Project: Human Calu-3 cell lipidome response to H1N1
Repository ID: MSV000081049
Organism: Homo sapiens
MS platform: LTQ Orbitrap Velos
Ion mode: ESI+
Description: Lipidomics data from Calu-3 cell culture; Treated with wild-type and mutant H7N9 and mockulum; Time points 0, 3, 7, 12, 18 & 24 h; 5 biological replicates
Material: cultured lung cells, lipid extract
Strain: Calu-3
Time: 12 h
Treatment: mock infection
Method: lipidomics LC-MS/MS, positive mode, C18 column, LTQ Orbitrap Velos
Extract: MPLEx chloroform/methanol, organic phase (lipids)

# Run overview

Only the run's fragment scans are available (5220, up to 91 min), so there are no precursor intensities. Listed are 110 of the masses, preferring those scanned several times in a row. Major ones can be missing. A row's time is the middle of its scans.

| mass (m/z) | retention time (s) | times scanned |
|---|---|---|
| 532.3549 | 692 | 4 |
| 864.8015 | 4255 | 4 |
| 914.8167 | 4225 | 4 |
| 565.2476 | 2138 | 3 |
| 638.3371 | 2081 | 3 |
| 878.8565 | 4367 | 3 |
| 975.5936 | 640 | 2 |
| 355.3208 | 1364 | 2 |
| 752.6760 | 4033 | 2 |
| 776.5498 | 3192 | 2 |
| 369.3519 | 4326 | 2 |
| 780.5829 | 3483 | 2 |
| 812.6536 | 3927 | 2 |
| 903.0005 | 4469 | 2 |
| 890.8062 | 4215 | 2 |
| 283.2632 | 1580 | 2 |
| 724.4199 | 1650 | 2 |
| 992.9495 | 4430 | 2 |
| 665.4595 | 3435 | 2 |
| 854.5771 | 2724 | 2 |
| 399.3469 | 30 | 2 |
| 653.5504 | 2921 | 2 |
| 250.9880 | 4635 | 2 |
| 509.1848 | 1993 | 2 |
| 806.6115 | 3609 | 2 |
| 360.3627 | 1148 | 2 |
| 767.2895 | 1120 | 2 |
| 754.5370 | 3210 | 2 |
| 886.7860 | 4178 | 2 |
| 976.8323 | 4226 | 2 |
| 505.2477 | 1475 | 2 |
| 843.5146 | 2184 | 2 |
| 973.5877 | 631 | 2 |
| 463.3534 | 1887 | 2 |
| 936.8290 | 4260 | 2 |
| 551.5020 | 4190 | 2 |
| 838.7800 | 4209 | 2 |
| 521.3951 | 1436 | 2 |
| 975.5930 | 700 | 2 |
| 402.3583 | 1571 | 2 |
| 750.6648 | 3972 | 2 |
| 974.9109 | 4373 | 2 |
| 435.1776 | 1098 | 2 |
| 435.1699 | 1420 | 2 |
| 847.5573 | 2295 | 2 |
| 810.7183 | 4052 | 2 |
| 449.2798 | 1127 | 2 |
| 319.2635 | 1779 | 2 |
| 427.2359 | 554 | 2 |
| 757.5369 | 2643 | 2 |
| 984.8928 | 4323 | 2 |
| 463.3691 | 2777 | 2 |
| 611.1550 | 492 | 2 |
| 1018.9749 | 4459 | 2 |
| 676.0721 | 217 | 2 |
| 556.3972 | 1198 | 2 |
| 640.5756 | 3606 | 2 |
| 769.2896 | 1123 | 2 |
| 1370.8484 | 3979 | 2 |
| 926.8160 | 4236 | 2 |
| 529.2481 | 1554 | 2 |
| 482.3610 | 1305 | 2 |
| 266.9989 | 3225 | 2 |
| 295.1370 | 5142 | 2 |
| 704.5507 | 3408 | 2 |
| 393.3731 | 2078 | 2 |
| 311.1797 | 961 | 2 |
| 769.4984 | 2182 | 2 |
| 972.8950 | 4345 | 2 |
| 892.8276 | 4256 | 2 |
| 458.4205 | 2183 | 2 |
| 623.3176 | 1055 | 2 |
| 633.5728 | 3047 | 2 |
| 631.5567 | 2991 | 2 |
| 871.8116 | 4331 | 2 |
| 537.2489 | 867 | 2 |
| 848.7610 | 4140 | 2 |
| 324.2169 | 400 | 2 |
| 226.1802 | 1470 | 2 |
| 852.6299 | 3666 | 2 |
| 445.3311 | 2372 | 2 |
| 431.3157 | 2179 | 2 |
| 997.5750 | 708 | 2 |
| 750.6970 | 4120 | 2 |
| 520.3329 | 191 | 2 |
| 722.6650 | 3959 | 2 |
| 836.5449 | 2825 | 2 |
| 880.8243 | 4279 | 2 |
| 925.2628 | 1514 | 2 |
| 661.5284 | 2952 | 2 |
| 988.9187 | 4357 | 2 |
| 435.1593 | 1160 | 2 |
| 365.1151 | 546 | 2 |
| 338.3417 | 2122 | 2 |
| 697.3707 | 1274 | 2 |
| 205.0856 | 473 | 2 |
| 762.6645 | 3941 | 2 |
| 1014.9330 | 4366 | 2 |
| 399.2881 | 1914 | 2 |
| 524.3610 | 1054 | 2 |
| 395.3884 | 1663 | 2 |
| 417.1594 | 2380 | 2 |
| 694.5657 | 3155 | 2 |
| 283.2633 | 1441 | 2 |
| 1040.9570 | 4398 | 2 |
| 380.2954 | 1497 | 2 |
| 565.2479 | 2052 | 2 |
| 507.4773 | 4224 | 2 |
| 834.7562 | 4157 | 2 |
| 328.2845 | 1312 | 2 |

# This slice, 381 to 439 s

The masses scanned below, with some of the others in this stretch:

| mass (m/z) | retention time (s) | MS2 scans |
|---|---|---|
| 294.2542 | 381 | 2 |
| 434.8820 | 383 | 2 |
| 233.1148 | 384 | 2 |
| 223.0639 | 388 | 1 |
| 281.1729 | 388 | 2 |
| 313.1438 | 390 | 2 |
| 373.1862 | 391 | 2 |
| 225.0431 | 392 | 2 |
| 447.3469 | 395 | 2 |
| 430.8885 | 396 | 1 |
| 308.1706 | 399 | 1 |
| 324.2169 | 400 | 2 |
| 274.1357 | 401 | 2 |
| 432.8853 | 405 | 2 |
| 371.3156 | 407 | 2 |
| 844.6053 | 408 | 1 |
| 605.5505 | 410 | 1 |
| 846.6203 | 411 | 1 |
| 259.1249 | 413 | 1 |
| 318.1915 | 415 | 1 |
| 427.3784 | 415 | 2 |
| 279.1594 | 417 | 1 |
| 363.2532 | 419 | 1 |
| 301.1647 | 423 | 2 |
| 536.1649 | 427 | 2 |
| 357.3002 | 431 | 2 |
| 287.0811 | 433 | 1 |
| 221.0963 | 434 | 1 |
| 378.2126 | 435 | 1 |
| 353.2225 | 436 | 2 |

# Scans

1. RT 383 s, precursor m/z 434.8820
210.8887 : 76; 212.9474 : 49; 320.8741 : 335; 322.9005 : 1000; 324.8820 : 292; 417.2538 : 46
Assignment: Reads as inorganic or metal-containing ion. Estimated probability 0.80.

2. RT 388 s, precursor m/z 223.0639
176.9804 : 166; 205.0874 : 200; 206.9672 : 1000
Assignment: Reads as siloxane background ion. A better scan would help confirm this. Estimated probability 0.93.

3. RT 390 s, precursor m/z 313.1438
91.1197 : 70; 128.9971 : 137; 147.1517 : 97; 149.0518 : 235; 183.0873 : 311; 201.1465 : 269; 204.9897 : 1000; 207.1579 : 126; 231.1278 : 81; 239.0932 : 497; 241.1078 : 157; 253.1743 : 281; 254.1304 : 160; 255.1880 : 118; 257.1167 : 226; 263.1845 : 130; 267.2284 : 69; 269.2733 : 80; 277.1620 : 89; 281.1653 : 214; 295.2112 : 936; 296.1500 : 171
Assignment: Ion formula C19H21O4+; adduct and structure open. A better scan would help confirm this. Some main peaks are unassigned, so the spectrum may be mixed.

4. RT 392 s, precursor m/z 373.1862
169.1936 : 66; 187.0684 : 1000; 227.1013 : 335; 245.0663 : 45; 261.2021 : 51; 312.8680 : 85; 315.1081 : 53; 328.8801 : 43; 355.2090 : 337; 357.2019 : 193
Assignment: Ion formula C18H29O8+; adduct and structure open. A better scan would help confirm this. Some main peaks are unassigned, so the spectrum may be mixed.

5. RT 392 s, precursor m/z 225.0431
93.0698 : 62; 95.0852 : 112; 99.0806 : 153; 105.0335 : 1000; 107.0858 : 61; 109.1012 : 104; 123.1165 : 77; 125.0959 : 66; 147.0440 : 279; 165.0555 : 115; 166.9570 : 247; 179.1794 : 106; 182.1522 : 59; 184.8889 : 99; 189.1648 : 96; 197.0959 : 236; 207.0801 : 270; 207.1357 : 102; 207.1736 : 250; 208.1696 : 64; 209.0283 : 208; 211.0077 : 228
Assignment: By mass alone: 99.0806 C6H11O+, 93.0698 C7H9+.

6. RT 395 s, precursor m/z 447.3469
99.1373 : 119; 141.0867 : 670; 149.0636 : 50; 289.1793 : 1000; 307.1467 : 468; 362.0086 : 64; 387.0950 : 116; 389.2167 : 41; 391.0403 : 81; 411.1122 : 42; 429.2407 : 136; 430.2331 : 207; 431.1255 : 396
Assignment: Ion formula C28H47O4+; adduct and structure open. Some main peaks are unassigned, so the spectrum may be mixed.

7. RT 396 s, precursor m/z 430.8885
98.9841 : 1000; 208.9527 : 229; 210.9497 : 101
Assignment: Reads as inorganic or metal-containing ion. Estimated probability 0.80.

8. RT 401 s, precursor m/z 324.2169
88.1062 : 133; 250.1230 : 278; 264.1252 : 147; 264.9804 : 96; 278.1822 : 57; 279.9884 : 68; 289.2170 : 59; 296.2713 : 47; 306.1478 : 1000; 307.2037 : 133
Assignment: Tentative composition C18H30NO4+. Some main peaks are unassigned, so the spectrum may be mixed.

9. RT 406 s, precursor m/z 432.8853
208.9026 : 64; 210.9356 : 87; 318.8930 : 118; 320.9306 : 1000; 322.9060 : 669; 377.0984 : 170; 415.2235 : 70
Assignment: Reads as inorganic or metal-containing ion. Estimated probability 0.80.

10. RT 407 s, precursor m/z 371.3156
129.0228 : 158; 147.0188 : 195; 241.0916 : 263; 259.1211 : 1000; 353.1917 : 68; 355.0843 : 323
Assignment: Ion formula C22H43O4+; adduct and structure open. A better scan would help confirm this. Some main peaks are unassigned, so the spectrum may be mixed.

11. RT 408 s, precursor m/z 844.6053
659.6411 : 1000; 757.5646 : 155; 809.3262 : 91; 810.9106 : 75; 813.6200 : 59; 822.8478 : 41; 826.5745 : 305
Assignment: Tentative composition C46H87NO10P+. A better scan would help confirm this.

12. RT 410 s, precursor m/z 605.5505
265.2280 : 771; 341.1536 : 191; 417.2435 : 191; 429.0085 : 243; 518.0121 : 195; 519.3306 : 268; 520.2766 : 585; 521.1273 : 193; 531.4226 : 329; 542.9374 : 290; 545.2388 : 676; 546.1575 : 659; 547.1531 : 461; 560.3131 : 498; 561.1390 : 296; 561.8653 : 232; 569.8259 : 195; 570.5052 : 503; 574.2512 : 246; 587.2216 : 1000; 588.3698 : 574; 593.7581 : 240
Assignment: Ion formula C39H73O4+; adduct and structure open. A better scan would help confirm this.

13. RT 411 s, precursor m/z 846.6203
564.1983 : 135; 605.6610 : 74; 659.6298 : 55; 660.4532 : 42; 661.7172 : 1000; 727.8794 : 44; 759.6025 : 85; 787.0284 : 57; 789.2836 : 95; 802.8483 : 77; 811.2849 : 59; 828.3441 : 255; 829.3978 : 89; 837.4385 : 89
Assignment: Tentative composition C46H89NO10P+. A better scan would help confirm this. Some main peaks are unassigned, so the spectrum may be mixed.

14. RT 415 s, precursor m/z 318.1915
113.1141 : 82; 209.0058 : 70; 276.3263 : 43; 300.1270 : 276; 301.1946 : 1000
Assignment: Tentative composition C15H28NO6+. A better scan would help confirm this. Some main peaks are unassigned, so the spectrum may be mixed.

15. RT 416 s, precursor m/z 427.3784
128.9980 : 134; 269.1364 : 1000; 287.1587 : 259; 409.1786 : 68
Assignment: Ion formula C26H51O4+; adduct and structure open. A better scan would help confirm this. Some main peaks are unassigned, so the spectrum may be mixed.

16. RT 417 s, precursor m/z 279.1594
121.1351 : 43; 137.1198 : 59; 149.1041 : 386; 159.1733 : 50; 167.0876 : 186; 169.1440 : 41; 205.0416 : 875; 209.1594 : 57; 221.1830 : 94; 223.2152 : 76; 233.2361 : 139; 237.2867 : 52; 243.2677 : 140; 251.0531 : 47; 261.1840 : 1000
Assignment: Ion formula C16H23O4+; adduct and structure open. A better scan would help confirm this. Some main peaks are unassigned, so the spectrum may be mixed.

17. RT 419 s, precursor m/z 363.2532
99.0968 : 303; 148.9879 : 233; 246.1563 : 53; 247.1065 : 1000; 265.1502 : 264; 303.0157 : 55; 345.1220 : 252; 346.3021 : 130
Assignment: Tentative composition C22H35O4+. A better scan would help confirm this. Some main peaks are unassigned, so the spectrum may be mixed.

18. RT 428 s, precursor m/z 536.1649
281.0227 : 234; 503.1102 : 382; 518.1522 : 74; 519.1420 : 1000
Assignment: Reads as siloxane background ion. A better scan would help confirm this. Estimated probability 0.93.

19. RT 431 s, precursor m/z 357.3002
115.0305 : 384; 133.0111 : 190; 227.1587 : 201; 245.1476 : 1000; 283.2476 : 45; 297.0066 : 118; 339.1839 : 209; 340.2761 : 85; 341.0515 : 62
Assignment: Ion formula C21H41O4+; adduct and structure open. A better scan would help confirm this. Some main peaks are unassigned, so the spectrum may be mixed.

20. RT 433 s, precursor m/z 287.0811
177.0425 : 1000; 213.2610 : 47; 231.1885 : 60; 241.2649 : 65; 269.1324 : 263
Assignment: Tentative composition C9H21O6P2+. A better scan would help confirm this.

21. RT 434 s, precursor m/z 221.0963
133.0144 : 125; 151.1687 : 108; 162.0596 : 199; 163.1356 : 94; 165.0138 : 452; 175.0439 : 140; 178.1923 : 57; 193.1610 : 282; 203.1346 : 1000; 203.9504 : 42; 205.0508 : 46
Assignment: Ion formula C16H13O+; adduct and structure open. A better scan would help confirm this. Some main peaks are unassigned, so the spectrum may be mixed.

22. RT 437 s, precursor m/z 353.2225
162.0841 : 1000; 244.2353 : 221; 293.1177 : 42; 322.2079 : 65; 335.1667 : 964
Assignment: Tentative composition C22H29N2O2+. A better scan would help confirm this. Some main peaks are unassigned, so the spectrum may be mixed.

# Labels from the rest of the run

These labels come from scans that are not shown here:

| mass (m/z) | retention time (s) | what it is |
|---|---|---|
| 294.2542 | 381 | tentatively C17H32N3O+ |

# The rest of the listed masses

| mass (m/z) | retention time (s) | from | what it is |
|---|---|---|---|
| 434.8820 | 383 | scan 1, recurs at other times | probably an inorganic or metal-containing ion (perhaps background, or a peak's tail) |
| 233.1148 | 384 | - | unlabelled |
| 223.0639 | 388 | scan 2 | probably a siloxane background ion |
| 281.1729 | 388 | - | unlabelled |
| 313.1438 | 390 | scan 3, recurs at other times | probably C19H21O4+ (the spectrum may be mixed) (perhaps background, or a peak's tail) |
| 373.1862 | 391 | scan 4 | probably C18H29O8+ (the spectrum may be mixed) |
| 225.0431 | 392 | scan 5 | unlabelled |
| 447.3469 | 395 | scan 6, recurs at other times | probably C28H47O4+ (the spectrum may be mixed) (perhaps background, or a peak's tail) |
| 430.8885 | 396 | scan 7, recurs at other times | probably an inorganic or metal-containing ion (perhaps background, or a peak's tail) |
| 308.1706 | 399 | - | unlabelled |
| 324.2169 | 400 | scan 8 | tentatively C18H30NO4+ (the spectrum may be mixed) |
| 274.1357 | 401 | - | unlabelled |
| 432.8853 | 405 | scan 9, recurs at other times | probably an inorganic or metal-containing ion (perhaps background, or a peak's tail) |
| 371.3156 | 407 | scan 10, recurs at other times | probably C22H43O4+ (the spectrum may be mixed) (perhaps background, or a peak's tail) |
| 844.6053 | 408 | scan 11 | tentatively C46H87NO10P+ |
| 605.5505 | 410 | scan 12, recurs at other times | probably C39H73O4+ (perhaps background, or a peak's tail) |
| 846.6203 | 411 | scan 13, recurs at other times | tentatively C46H89NO10P+ (the spectrum may be mixed) (perhaps background, or a peak's tail) |
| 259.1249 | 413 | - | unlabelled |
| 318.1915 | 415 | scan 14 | tentatively C15H28NO6+ (the spectrum may be mixed) |
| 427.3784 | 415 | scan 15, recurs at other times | probably C26H51O4+ (the spectrum may be mixed) (perhaps background, or a peak's tail) |
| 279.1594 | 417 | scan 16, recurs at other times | probably C16H23O4+ (the spectrum may be mixed) (perhaps background, or a peak's tail) |
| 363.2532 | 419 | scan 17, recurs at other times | tentatively C22H35O4+ (the spectrum may be mixed) (perhaps background, or a peak's tail) |
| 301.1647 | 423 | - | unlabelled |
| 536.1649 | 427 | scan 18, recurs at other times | probably a siloxane background ion (perhaps background, or a peak's tail) |
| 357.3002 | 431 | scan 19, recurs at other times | probably C21H41O4+ (the spectrum may be mixed) (perhaps background, or a peak's tail) |
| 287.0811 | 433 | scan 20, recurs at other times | tentatively C9H21O6P2+ (perhaps background, or a peak's tail) |
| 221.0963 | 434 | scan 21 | probably C16H13O+ (the spectrum may be mixed) |
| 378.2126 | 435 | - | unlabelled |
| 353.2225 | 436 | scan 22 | tentatively C22H29N2O2+ (the spectrum may be mixed) |